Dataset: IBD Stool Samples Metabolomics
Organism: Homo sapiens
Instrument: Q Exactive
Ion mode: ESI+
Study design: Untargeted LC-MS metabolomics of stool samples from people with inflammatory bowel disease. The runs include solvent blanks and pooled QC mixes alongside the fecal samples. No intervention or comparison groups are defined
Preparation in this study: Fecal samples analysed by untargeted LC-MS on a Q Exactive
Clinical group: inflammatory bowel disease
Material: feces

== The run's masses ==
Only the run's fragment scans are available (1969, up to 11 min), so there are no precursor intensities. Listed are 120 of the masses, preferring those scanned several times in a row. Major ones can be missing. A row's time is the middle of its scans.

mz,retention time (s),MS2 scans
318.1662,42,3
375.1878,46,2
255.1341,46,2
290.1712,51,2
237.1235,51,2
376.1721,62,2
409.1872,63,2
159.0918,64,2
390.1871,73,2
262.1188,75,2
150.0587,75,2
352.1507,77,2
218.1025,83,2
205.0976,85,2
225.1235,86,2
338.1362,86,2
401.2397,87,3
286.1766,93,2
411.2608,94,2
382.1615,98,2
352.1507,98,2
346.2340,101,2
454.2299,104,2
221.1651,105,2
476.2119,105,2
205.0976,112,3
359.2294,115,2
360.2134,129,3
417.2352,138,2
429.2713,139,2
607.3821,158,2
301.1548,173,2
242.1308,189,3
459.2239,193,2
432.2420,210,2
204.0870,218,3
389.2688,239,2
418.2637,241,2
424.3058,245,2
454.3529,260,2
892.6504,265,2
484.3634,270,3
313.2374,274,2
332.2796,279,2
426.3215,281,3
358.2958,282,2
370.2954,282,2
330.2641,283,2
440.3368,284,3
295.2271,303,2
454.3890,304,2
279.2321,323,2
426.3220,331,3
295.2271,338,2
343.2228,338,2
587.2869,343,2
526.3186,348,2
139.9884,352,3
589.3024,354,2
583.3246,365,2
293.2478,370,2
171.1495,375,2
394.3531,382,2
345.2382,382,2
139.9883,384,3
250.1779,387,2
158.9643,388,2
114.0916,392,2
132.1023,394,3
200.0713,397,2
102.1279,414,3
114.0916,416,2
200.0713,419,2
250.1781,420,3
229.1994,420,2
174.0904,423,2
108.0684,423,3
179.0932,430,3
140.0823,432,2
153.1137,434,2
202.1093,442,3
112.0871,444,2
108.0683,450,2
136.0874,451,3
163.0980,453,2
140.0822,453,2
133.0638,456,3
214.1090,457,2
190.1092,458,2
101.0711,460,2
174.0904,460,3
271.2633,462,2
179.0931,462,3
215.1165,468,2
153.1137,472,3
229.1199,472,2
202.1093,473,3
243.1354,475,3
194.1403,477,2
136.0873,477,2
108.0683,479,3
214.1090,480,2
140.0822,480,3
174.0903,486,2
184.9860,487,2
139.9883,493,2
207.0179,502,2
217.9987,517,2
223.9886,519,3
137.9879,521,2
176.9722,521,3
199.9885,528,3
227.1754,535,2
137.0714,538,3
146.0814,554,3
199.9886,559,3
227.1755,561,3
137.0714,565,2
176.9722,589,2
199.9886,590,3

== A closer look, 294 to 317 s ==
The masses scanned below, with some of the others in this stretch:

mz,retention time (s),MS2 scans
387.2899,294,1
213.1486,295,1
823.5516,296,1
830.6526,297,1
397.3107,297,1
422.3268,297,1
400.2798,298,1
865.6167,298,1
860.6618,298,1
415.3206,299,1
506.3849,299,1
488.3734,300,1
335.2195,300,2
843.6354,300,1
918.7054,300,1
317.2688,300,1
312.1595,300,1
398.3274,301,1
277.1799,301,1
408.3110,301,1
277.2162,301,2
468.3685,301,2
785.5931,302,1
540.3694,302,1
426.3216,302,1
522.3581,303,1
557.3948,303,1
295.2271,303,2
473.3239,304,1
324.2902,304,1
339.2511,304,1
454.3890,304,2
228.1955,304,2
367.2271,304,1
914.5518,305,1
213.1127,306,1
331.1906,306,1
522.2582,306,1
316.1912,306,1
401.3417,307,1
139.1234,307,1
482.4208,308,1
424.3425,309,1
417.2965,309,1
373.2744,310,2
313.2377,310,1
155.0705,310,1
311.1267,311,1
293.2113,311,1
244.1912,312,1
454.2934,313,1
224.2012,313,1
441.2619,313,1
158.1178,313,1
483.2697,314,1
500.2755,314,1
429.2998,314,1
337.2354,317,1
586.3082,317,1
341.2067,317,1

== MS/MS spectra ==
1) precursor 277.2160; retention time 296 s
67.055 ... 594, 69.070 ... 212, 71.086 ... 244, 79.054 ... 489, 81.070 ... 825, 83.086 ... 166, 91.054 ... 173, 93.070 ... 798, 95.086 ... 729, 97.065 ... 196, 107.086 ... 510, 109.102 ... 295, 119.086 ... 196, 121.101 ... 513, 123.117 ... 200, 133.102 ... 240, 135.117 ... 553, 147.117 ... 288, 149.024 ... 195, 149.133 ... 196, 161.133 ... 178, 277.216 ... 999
Composition C18H29O2+; not identified further. Estimated probability 1.00. Likely class: Fatty Acyls.
Assigned peaks: 277.216 precursor | 161.133 C12H17+ | 149.133 C11H17+ | 147.117 C11H15+ | 135.117 C10H15+ | 133.102 C10H13+ | 123.117 C9H15+ | 121.101 C9H13+ | 119.086 C9H11+ | 109.102 C8H13+ | 107.086 C8H11+ | 97.065 C6H9O+ | 95.086 C7H11+ | 93.070 C7H9+ | 91.054 C7H7+ | 83.086 C6H11+ | 81.070 C6H9+ | 79.054 C6H7+ | 71.086 C5H11+ | 69.070 C5H9+ | 67.055 C5H7+

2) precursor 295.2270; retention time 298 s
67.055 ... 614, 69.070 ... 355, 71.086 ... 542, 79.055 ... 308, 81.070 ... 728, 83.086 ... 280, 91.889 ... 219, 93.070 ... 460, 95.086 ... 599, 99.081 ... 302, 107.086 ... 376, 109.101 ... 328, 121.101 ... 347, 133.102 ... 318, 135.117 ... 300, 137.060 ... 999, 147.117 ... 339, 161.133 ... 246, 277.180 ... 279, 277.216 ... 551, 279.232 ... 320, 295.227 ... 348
Composition C18H31O3+; not identified further. Estimated probability 1.00.
Assigned peaks: 295.227 precursor | 277.216 C18H29O2+ | 161.133 C12H17+ | 147.117 C11H15+ | 137.060 C8H9O2+ | 135.117 C10H15+ | 133.102 C10H13+ | 121.101 C9H13+ | 109.101 C8H13+ | 107.086 C8H11+ | 99.081 C6H11O+ | 95.086 C7H11+ | 93.070 C7H9+ | 83.086 C6H11+ | 81.070 C6H9+ | 79.055 C6H7+ | 71.086 C5H11+ | 69.070 C5H9+ | 67.055 C5H7+

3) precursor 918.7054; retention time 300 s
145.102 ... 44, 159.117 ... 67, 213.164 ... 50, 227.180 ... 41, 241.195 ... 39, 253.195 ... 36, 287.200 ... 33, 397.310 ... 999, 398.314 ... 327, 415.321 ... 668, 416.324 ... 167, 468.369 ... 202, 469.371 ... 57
[2M+NH4]+ of C27H46O5; a weak lead is trihydroxycholestanoic acid, CC(CCCC(C)C1CCC2C3C(O)CC4CC(O)CCC4(C)C3CC(O)C12C)C(=O)O or something close to it. Estimated probability 0.67. Likely class: Steroids and steroid derivatives. Another ion of the same compound would help confirm this.
Assigned peaks: 468.369 C27H50NO5+ | 415.321 C27H43O3+ | 397.310 C27H41O2+ | 227.180 C17H23+ | 213.164 C16H21+ | 159.117 C12H15+ | 145.102 C11H13+

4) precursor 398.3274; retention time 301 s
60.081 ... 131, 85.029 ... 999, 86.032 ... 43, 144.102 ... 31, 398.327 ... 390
[M+H]+ of CAR 16:1, C23H43NO4 (rule-based lipid annotation).
Assigned peaks: 398.327 precursor | 85.029 C4H5O2+ | 60.081 C3H10N+

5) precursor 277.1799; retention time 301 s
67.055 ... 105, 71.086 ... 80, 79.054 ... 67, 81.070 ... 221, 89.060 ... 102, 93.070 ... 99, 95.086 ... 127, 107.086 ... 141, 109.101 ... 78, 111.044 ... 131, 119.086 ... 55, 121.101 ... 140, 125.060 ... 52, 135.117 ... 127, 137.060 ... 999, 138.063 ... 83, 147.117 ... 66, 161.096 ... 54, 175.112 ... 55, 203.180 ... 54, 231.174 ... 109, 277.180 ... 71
Composition C17H25O3+; not identified further. Estimated probability 1.00.
Assigned peaks: 277.180 precursor | 231.174 C16H23O+ | 203.180 C15H23+ | 175.112 C12H15O+ | 161.096 C11H13O+ | 147.117 C11H15+ | 137.060 C8H9O2+ | 135.117 C10H15+ | 125.060 C7H9O2+ | 121.101 C9H13+ | 119.086 C9H11+ | 111.044 C6H7O2+ | 109.101 C8H13+ | 107.086 C8H11+ | 95.086 C7H11+ | 93.070 C7H9+ | 81.070 C6H9+ | 79.054 C6H7+ | 71.086 C5H11+ | 67.055 C5H7+

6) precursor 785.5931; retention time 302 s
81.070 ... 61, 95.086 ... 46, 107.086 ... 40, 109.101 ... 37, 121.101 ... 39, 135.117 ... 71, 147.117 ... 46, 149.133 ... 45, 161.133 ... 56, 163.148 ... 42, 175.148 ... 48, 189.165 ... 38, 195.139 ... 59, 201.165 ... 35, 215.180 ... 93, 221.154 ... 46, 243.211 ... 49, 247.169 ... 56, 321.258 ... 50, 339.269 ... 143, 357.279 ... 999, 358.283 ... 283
Composition C48H81O8+; not identified further. Estimated probability 1.00. Likely class: Steroids and steroid derivatives.
Assigned peaks: 357.279 C24H37O2+ | 339.269 C24H35O+ | 321.258 C24H33+ | 247.169 C16H23O2+ | 243.211 C18H27+ | 221.154 C14H21O2+ | 215.180 C16H23+ | 195.139 C12H19O2+ | 175.148 C13H19+ | 163.148 C12H19+ | 161.133 C12H17+ | 149.133 C11H17+ | 147.117 C11H15+ | 135.117 C10H15+ | 95.086 C7H11+ | 81.070 C6H9+

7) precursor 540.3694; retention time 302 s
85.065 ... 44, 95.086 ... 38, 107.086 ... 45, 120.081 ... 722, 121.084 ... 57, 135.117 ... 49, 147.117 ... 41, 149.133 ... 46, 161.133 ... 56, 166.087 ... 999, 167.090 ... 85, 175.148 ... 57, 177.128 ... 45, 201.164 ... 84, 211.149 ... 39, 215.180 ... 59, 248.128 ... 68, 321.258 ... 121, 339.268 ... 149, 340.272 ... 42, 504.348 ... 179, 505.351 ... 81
[M+H]+ of C33H49NO5, probably Phe-DCA, CC(CCC(=O)NC(Cc1ccccc1)C(=O)O)C1CCC2C3CCC4CC(O)CCC4(C)C3CC(O)C12C. Estimated probability 0.71. Likely class: Steroids and steroid derivatives.
Assigned peaks: 504.348 C33H46NO3+ | 339.268 C24H35O+ | 321.258 C24H33+ | 248.128 C14H18NO3+ | 215.180 C16H23+ | 201.164 C15H21+ | 177.128 C12H17O+ | 175.148 C13H19+ | 166.087 C9H12NO2+ | 161.133 C12H17+ | 149.133 C11H17+ | 147.117 C11H15+ | 135.117 C10H15+ | 120.081 C8H10N+ phenylalanine immonium | 107.086 C8H11+ | 85.065 C5H9O+
Candidates for C33H49NO5 [M+H]+, with the chance of each: Phe-DCA, CC(CCC(=O)NC(Cc1ccccc1)C(=O)O)C1CCC2C3CCC4CC(O)CCC4(C)C3CC(O)C12C (71%) | Phenylalanine conjugated chenodeoxycholic acid, CC(CCC(=O)NC(Cc1ccccc1)C(=O)O)C1CCC2C3C(O)CC4CC(O)CCC4(C)C3CCC12C (4%) | none of these (25%)

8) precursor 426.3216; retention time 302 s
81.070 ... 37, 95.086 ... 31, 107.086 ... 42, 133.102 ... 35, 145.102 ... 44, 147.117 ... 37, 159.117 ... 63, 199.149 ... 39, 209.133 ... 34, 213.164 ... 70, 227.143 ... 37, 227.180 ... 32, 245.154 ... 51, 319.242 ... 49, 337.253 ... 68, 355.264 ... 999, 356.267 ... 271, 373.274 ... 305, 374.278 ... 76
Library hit: cholic acid; C24H40O5; [M+NH4]+; C1C(O)C2C(CC(O)C3(C)C(C(C)CCC(=O)O)CCC23)C2(C)CCC(O)CC12. Class: Lipids and lipid-like molecules / Steroids and steroid derivatives.
Assigned peaks: 373.274 C24H37O3+ | 355.264 C24H35O2+ | 337.253 C24H33O+ | 227.180 C17H23+ | 227.143 C16H19O+ | 213.164 C16H21+ | 209.133 C16H17+ | 199.149 C15H19+ | 159.117 C12H15+ | 147.117 C11H15+ | 145.102 C11H13+ | 133.102 C10H13+ | 107.086 C8H11+ | 95.086 C7H11+ | 81.070 C6H9+

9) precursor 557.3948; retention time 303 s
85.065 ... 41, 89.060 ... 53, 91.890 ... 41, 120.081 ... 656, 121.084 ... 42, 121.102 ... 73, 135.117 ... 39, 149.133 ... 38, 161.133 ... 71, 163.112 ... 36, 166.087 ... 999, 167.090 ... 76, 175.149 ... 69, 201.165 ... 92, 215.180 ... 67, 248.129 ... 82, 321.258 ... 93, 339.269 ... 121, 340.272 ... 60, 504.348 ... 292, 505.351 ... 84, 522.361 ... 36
Comes out with scan 7, and together they fit one molecule, C33H49NO5, as [M+H]+ there and [M+NH4]+ here. So this ion is probably C33H53N2O5+.
Assigned peaks: 504.348 C33H46NO3+ | 339.269 C24H35O+ | 321.258 C24H33+ | 248.129 C14H18NO3+ | 215.180 C16H23+ | 201.165 C15H21+ | 175.149 C13H19+ | 166.087 C9H12NO2+ | 161.133 C12H17+ | 121.102 C9H13+ | 120.081 C8H10N+ | 85.065 C5H9O+

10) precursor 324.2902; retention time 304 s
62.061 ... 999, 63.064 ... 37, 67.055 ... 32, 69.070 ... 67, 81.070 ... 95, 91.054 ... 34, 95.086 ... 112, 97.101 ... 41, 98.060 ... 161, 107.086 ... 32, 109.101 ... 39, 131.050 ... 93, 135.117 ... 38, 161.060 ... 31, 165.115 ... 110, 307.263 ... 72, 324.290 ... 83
Fragments are those of a N-acylethanolamine. Mass fits NAE 18:2, C20H37NO2, as [M+H]+.
Assigned peaks: 324.290 precursor | 307.263 C20H35O2+ | 165.115 C10H15NO+• | 98.060 C5H8NO+ | 97.101 C7H13+ | 95.086 C7H11+ | 81.070 C6H9+ | 69.070 C5H9+ | 62.061 C2H8NO+

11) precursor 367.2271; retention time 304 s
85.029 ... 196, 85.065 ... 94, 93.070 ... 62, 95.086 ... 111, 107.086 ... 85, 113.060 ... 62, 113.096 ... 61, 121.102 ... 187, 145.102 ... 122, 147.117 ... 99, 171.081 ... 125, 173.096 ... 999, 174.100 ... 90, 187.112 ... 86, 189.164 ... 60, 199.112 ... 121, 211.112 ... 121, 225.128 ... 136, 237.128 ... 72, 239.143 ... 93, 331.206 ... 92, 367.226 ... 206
Composition C24H31O3+; not identified further. Estimated probability 1.00. Likely class: Steroids and steroid derivatives.
Assigned peaks: 367.226 precursor | 331.206 C24H27O+ | 239.143 C17H19O+ | 237.128 C17H17O+ | 225.128 C16H17O+ | 211.112 C15H15O+ | 199.112 C14H15O+ | 189.164 C14H21+ | 187.112 C13H15O+ | 173.096 C12H13O+ | 171.081 C12H11O+ | 147.117 C11H15+ | 145.102 C11H13+ | 121.102 C9H13+ | 113.096 C7H13O+ | 113.060 C6H9O2+ | 107.086 C8H11+ | 95.086 C7H11+ | 93.070 C7H9+ | 85.065 C5H9O+ | 85.029 C4H5O2+

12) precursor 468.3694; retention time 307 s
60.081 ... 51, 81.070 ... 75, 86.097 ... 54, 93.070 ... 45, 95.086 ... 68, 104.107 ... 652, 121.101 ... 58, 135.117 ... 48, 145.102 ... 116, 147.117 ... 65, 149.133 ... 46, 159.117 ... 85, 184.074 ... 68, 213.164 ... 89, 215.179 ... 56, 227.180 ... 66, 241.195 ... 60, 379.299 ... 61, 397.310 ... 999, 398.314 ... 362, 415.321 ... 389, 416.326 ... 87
Comes out with scan 3, and the two masses fit one molecule, C27H46O5, as [2M+NH4]+ there and [M+NH4]+ here. That would make the ion C27H50NO5+.
Assigned peaks: 415.321 C27H43O3+ | 397.310 C27H41O2+ | 379.299 C27H39O+ | 241.195 C18H25+ | 227.180 C17H23+ | 215.179 C16H23+ | 213.164 C16H21+ | 159.117 C12H15+ | 149.133 C11H17+ | 147.117 C11H15+ | 145.102 C11H13+ | 135.117 C10H15+ | 121.101 C9H13+ | 95.086 C7H11+ | 93.070 C7H9+ | 81.070 C6H9+

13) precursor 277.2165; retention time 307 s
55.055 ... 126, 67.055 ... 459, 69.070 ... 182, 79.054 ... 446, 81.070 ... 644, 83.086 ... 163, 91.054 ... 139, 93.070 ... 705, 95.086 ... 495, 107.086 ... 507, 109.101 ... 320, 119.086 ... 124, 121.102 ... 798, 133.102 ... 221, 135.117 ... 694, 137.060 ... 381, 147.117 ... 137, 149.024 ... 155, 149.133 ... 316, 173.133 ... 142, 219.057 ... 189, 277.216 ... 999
Composition C18H29O2+; not identified further. Estimated probability 1.00. Likely class: Fatty Acyls.
Assigned peaks: 277.216 precursor | 173.133 C13H17+ | 149.133 C11H17+ | 147.117 C11H15+ | 137.060 C8H9O2+ | 135.117 C10H15+ | 133.102 C10H13+ | 121.102 C9H13+ | 119.086 C9H11+ | 109.101 C8H13+ | 107.086 C8H11+ | 95.086 C7H11+ | 93.070 C7H9+ | 91.054 C7H7+ | 83.086 C6H11+ | 81.070 C6H9+ | 79.054 C6H7+ | 69.070 C5H9+ | 67.055 C5H7+ | 55.055 C4H7+

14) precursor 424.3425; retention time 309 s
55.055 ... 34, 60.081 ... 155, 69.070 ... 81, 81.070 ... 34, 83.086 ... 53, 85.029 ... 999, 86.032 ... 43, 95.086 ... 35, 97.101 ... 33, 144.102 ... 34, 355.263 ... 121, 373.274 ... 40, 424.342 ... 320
Composition C25H46NO4+; not identified further. Estimated probability 1.00. Likely class: Fatty Acyls.
Assigned peaks: 424.342 precursor | 85.029 C4H5O2+ | 83.086 C6H11+ | 69.070 C5H9+ | 60.081 C3H10N+

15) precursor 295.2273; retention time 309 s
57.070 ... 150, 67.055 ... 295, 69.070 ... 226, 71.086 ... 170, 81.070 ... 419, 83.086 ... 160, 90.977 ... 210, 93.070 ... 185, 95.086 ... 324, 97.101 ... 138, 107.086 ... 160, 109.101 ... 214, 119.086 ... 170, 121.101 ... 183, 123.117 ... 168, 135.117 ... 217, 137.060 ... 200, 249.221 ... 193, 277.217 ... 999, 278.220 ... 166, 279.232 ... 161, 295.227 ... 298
Composition C18H31O3+; not identified further. Estimated probability 1.00.
Assigned peaks: 295.227 precursor | 277.217 C18H29O2+ | 249.221 C17H29O+ | 137.060 C8H9O2+ | 135.117 C10H15+ | 123.117 C9H15+ | 121.101 C9H13+ | 119.086 C9H11+ | 109.101 C8H13+ | 107.086 C8H11+ | 97.101 C7H13+ | 95.086 C7H11+ | 93.070 C7H9+ | 83.086 C6H11+ | 81.070 C6H9+ | 71.086 C5H11+ | 69.070 C5H9+ | 67.055 C5H7+ | 57.070 C4H9+

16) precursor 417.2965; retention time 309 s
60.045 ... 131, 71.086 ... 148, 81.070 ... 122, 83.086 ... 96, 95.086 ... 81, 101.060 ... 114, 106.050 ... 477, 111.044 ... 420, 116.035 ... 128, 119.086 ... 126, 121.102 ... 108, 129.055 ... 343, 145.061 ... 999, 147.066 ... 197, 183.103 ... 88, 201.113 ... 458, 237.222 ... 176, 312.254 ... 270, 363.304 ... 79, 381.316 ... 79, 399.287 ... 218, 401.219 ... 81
C21H41N2O6+; most likely C21H40N2O6 as [M+H]+. No structure assigned. Estimated probability 0.96. Likely class: Carboxylic acids and derivatives.
Assigned peaks: 399.287 C21H39N2O5+ | 312.254 C18H34NO3+ | 237.222 C16H29O+ | 201.113 C10H17O4+ | 183.103 C10H15O3+ | 145.061 C5H9N2O3+ | 129.055 C6H9O3+ | 121.102 C9H13+ | 119.086 C9H11+ | 116.035 C4H6NO3+ | 111.044 C6H7O2+ | 106.050 C3H8NO3+ | 101.060 C5H9O2+ | 95.086 C7H11+ | 83.086 C6H11+ | 81.070 C6H9+ | 71.086 C5H11+ | 60.045 C2H6NO+
Candidates for C21H40N2O6 [M+H]+, with the chance of each: CCCCCCCCCCCCCC(O)CC(=O)NCC(=O)NC(CO)C(=O)O (in silico) (12%) | CC(C)CCCCCCCCCCC(O)CC(=O)NCC(=O)NC(CO)C(=O)O (in silico) (5%) | none of these (83%)

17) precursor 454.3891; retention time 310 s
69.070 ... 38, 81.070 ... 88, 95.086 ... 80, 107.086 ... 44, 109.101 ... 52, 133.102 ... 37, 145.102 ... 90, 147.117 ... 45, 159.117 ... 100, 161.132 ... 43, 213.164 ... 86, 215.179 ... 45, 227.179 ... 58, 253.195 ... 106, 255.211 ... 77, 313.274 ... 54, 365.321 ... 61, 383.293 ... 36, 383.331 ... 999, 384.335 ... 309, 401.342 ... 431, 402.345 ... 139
5beta-cholestane-3alpha,7alpha,12alpha,26-tetrol, CC(CO)CCCC(C)C1CCC2C3C(O)CC4CC(O)CCC4(C)C3CC(O)C12C or a close isomer (C27H48O4, [M+NH4]+). Estimated probability 0.92. Likely class: Steroids and steroid derivatives.
Assigned peaks: 401.342 C27H45O2+ | 383.331 C27H43O+ | 365.321 C27H41+ | 313.274 C19H37O3+ | 227.179 C17H23+ | 215.179 C16H23+ | 213.164 C16H21+ | 161.132 C12H17+ | 159.117 C12H15+ | 147.117 C11H15+ | 145.102 C11H13+ | 109.101 C8H13+ | 107.086 C8H11+ | 95.086 C7H11+ | 81.070 C6H9+
Candidates for C27H48O4 [M+NH4]+, with the chance of each: 5beta-cholestane-3alpha,7alpha,12alpha,26-tetrol, CC(CO)CCCC(C)C1CCC2C3C(O)CC4CC(O)CCC4(C)C3CC(O)C12C (42%) | 5beta-Cholestane-3alpha,7alpha,12alpha,23-tetrol, CC(C)CC(O)CC(C)C1CCC2C3C(O)CC4CC(O)CCC4(C)C3CC(O)C12C (5%) | Cholestane-3,7,12,25-tetrol, CC(CCCC(C)(C)O)C1CCC2C3C(O)CC4CC(O)CCC4(C)C3CC(O)C12C (4%) | 5alpha-Cholestane-3alpha,7alpha,16alpha,26-tetrol, CC(CO)CCCC(C)C1C(O)CC2C3C(O)CC4CC(O)CCC4(C)C3CCC21C (4%) | 5beta-cholestane-3alpha,7alpha,12alpha,24-tetrol, CC(C)C(O)CCC(C)C1CCC2C3C(O)CC4CC(O)CCC4(C)C3CC(O)C12C (3%) | none of these (42%)

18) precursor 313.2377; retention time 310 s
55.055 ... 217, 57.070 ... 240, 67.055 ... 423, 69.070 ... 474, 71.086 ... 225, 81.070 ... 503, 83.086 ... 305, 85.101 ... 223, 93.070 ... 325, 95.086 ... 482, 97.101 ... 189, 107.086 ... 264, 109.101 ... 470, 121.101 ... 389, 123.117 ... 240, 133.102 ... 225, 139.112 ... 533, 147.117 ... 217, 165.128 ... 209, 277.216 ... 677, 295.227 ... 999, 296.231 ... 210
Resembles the [M+H-H2O]+ spectrum of FA 18:2;O (m/z 279.2319); the precursor differs by +H2O2. Ion formula C18H33O4+. Treat the relationship as a lead only.
Assigned peaks: 295.227 C18H31O3+ | 277.216 C18H29O2+ | 165.128 C11H17O+ | 147.117 C11H15+ | 139.112 C9H15O+ | 133.102 C10H13+ | 123.117 C9H15+ | 121.101 C9H13+ | 109.101 C8H13+ | 107.086 C8H11+ | 97.101 C7H13+ | 95.086 C7H11+ | 93.070 C7H9+ | 83.086 C6H11+ | 81.070 C6H9+ | 71.086 C5H11+ | 69.070 C5H9+ | 67.055 C5H7+ | 57.070 C4H9+ | 55.055 C4H7+

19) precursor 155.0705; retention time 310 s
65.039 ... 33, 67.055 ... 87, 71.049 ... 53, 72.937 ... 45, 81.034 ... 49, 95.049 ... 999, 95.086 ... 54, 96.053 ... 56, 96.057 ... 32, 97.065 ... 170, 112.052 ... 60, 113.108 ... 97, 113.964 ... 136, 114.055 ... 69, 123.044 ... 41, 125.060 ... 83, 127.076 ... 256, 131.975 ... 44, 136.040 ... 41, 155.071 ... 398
Composition C8H11O3+; not identified further. Estimated probability 1.00.
Assigned peaks: 155.071 precursor | 127.076 C7H11O2+ | 125.060 C7H9O2+ | 123.044 C7H7O2+ | 97.065 C6H9O+ | 95.049 C6H7O+ | 81.034 C5H5O+ | 71.049 C4H7O+ | 67.055 C5H7+

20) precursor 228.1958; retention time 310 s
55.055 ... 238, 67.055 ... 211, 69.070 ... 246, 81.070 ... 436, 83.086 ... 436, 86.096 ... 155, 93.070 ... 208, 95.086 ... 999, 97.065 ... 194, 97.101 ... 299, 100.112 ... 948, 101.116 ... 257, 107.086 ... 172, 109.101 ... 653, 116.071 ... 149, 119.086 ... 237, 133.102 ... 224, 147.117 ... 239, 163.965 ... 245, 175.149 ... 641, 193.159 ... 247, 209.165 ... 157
Composition C13H26NO2+; not identified further. Estimated probability 1.00.
Assigned peaks: 193.159 C13H21O+ | 175.149 C13H19+ | 147.117 C11H15+ | 133.102 C10H13+ | 119.086 C9H11+ | 116.071 C5H10NO2+ | 109.101 C8H13+ | 107.086 C8H11+ | 100.112 C6H14N+ | 97.101 C7H13+ | 97.065 C6H9O+ | 95.086 C7H11+ | 93.070 C7H9+ | 86.096 C5H12N+ | 83.086 C6H11+ | 81.070 C6H9+ | 69.070 C5H9+ | 67.055 C5H7+ | 55.055 C4H7+

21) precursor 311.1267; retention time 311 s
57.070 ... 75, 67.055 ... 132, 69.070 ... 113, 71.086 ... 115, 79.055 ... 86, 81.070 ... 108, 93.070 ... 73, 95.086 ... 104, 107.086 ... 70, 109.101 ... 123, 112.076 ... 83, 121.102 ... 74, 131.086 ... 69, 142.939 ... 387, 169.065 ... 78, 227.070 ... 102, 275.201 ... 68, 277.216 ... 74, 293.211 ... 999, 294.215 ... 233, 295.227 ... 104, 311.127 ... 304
Low-mass fragments fit 131.086 C10H11+, 121.102 C9H13+, 112.076 C6H10NO+, 109.101 C8H13+, 107.086 C8H11+, 95.086 C7H11+, 93.070 C7H9+, 81.070 C6H9+, 79.055 C6H7+, 71.086 C5H11+, 69.070 C5H9+, 67.055 C5H7+, 57.070 C4H9+.

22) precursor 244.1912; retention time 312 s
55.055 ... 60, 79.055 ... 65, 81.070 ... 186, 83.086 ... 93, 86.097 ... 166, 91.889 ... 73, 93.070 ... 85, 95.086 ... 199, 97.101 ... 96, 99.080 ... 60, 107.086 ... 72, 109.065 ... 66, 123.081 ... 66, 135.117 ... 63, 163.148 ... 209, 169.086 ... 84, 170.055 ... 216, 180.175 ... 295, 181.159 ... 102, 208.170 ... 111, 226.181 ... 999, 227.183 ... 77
C13H26NO3+; most likely C13H25NO3 as [M+H]+. No structure assigned. Estimated probability 0.93. Likely class: Fatty Acyls.
Assigned peaks: 226.181 C13H24NO2+ | 208.170 C13H22NO+ | 181.159 C12H21O+ | 180.175 C12H22N+ | 163.148 C12H19+ | 135.117 C10H15+ | 123.081 C8H11O+ | 109.065 C7H9O+ | 107.086 C8H11+ | 99.080 C6H11O+ | 97.101 C7H13+ | 95.086 C7H11+ | 93.070 C7H9+ | 86.097 C5H12N+ | 83.086 C6H11+ | 81.070 C6H9+ | 79.055 C6H7+ | 55.055 C4H7+
Candidates for C13H25NO3 [M+H]+, with the chance of each: 13-amino-13-oxotridecanoic acid, NC(=O)CCCCCCCCCCCC(=O)O (in silico) (21%) | none of these (79%)

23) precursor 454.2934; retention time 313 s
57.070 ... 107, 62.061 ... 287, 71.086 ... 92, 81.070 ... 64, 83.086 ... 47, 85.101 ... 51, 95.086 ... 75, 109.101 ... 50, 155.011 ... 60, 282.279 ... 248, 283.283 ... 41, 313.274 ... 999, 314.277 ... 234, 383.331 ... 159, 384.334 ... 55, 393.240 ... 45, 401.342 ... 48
LPE 16:0, C21H44NO7P, [M+H]+; lysophosphatidylethanolamine by its class-specific fragments.
Assigned peaks: 393.240 C19H38O6P+ | 313.274 C19H37O3+ | 282.279 C18H36NO+ | 155.011 C3H8O5P+ | 109.101 C8H13+ | 95.086 C7H11+ | 85.101 C6H13+ | 83.086 C6H11+ | 81.070 C6H9+ | 71.086 C5H11+ | 62.061 C2H8NO+ | 57.070 C4H9+

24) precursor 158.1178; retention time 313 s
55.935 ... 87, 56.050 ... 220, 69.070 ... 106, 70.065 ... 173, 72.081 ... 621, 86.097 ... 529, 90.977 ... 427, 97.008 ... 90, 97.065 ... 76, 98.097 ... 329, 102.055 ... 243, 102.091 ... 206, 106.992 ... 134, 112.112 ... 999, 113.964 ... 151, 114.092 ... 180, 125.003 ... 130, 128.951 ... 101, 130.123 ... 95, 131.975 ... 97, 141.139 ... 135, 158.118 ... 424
C8H16NO2+; most likely C8H15NO2 as [M+H]+. No structure assigned. Estimated probability 0.80.
Assigned peaks: 158.118 precursor | 130.123 C7H16NO+ | 114.092 C6H12NO+ | 112.112 C7H14N+ | 102.091 C5H12NO+ | 102.055 C4H8NO2+ | 98.097 C6H12N+ | 97.065 C6H9O+ | 86.097 C5H12N+ | 72.081 C4H10N+ | 70.065 C4H8N+ | 69.070 C5H9+ | 56.050 C3H6N+

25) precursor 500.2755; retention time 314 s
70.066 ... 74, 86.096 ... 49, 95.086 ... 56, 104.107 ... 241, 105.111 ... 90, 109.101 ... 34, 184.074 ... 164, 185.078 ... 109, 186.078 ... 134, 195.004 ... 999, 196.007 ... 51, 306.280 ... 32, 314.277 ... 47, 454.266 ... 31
[M+Na]+ of C23H44NO7P; a weak lead is GP-NAE 18:2, CCCCCC=CCC=CCCCCCCCC(=O)NCCOP(=O)(O)OCC(O)CO or something close to it. Estimated probability 0.56. Likely class: Glycerophospholipids. Another ion of the same compound would help confirm this.
Assigned peaks: 195.004 C3H9NaO6P+ | 104.107 C5H14NO+ | 95.086 C7H11+ | 86.096 C5H12N+ | 70.066 C4H8N+

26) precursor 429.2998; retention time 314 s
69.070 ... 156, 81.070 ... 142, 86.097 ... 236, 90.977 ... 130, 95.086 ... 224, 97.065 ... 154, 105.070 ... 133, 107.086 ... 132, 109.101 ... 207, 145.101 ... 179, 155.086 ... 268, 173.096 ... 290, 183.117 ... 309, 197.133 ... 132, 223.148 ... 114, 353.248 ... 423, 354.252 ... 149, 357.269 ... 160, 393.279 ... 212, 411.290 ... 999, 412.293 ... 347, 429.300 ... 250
Mass differences fit H2O to 411.290, 2 H2O to 393.279. Low-mass fragments fit 155.086 C12H11+, 145.101 C11H13+, 109.101 C8H13+, 107.086 C8H11+, 105.070 C8H9+, 97.065 C6H9O+, 95.086 C7H11+, 86.097 C5H12N+, 81.070 C6H9+, 69.070 C5H9+. Commonly read as 86.097 (leucine or isoleucine immonium), though other structures fit.

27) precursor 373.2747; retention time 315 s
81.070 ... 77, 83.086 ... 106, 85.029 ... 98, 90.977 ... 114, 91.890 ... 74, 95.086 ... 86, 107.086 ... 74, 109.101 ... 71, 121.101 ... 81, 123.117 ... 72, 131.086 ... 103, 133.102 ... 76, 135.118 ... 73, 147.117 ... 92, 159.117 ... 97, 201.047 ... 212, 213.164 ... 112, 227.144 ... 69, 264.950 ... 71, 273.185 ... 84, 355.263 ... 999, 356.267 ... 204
Composition C24H37O3+; not identified further. Estimated probability 1.00. Likely class: Steroids and steroid derivatives.
Assigned peaks: 355.263 C24H35O2+ | 273.185 C18H25O2+ | 227.144 C16H19O+ | 213.164 C16H21+ | 159.117 C12H15+ | 147.117 C11H15+ | 135.118 C10H15+ | 133.102 C10H13+ | 131.086 C10H11+ | 123.117 C9H15+ | 121.101 C9H13+ | 109.101 C8H13+ | 107.086 C8H11+ | 95.086 C7H11+ | 85.029 C4H5O2+ | 83.086 C6H11+ | 81.070 C6H9+

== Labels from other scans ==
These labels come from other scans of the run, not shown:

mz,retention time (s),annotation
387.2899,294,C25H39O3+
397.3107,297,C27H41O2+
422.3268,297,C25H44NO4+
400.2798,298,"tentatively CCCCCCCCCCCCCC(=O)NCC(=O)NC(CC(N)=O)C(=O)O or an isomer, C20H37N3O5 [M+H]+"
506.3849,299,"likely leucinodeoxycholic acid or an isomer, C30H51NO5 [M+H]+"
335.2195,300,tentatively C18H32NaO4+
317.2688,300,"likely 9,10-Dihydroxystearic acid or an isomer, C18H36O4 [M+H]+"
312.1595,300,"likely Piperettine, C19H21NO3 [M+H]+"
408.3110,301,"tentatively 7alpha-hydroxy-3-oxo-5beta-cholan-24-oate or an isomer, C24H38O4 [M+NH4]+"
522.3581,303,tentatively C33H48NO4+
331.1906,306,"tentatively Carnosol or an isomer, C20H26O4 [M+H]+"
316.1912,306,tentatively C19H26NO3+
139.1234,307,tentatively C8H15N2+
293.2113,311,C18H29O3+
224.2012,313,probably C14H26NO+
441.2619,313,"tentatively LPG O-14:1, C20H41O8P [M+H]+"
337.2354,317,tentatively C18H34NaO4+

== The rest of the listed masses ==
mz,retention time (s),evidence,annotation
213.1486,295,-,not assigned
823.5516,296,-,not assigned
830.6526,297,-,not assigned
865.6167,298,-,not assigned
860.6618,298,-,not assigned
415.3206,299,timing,probably [M+H-2H2O]+ of the molecule that gives 918.7054 (tentatively trihydroxycholestanoic acid or an isomer)
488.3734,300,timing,probably [M+H-H2O]+ of the molecule that gives 506.3849 (likely leucinodeoxycholic acid or an isomer)
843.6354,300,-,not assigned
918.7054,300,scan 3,"tentatively trihydroxycholestanoic acid or an isomer, C27H46O5 [2M+NH4]+"
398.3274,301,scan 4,"CAR 16:1, C23H43NO4 [M+H]+"
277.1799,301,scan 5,C17H25O3+
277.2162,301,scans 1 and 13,C18H29O2+
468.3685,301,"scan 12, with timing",probably [M+NH4]+ of the molecule that gives 918.7054 (tentatively trihydroxycholestanoic acid or an isomer)
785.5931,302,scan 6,C48H81O8+
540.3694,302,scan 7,"likely Phe-DCA, C33H49NO5 [M+H]+"
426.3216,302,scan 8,"putatively cholic acid, C24H40O5 [M+NH4]+"
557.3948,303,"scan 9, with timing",probably [M+NH4]+ of the molecule that gives 540.3694 (likely Phe-DCA)
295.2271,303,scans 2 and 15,C18H31O3+
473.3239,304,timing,probably [M+Na]+ of the molecule that gives 918.7054 (tentatively trihydroxycholestanoic acid or an isomer)
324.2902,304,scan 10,"NAE 18:2, C20H37NO2 [M+H]+"
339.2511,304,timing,"probably [M+Na]+ of the molecule that gives 317.2688 (likely 9,10-Dihydroxystearic acid or an isomer)"
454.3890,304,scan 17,"5beta-cholestane-3alpha,7alpha,12alpha,26-tetrol or an isomer, C27H48O4 [M+NH4]+"
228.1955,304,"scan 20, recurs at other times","C13H26NO2+ (perhaps background, or a peak's tail)"
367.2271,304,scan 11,C24H31O3+
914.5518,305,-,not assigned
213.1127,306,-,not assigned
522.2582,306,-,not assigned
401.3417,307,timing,probably [M+H-2H2O]+ of the molecule that gives 454.3890 (C27H48O4)
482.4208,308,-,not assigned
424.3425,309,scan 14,C25H46NO4+
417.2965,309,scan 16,probably C21H40N2O6 [M+H]+
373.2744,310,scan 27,C24H37O3+
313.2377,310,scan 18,C18H33O4+
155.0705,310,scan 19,C8H11O3+
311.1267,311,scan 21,not assigned
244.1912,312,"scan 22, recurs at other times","probably C13H25NO3 [M+H]+ (perhaps background, or a peak's tail)"
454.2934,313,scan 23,"LPE 16:0, C21H44NO7P [M+H]+"
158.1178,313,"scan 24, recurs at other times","probably C8H15NO2 [M+H]+ (perhaps background, or a peak's tail)"
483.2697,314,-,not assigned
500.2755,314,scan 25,"tentatively GP-NAE 18:2 or an isomer, C23H44NO7P [M+Na]+"
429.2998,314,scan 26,not assigned
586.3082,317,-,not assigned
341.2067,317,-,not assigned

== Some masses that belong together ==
- At 299 s, 2 masses probably come from one molecule, likely leucinodeoxycholic acid or an isomer (C30H51NO5): 506.3849 [M+H]+ and 488.3734 [M+H-H2O]+.
- At 300 s, 4 masses probably come from one molecule, tentatively trihydroxycholestanoic acid or an isomer (C27H46O5): 918.7054 [2M+NH4]+, 473.3239 [M+Na]+, 468.3685 [M+NH4]+ and 415.3206 [M+H-2H2O]+.
- At 300 s, 2 masses probably come from one molecule, likely 9,10-Dihydroxystearic acid or an isomer (C18H36O4): 317.2688 [M+H]+ and 339.2511 [M+Na]+.
- At 302 s, 2 masses probably come from one molecule, likely Phe-DCA (C33H49NO5): 540.3694 [M+H]+ and 557.3948 [M+NH4]+.
- At 304 s, 2 masses probably come from one molecule, 5beta-cholestane-3alpha,7alpha,12alpha,26-tetrol or an isomer (C27H48O4): 454.3890 [M+NH4]+ and 401.3417 [M+H-2H2O]+.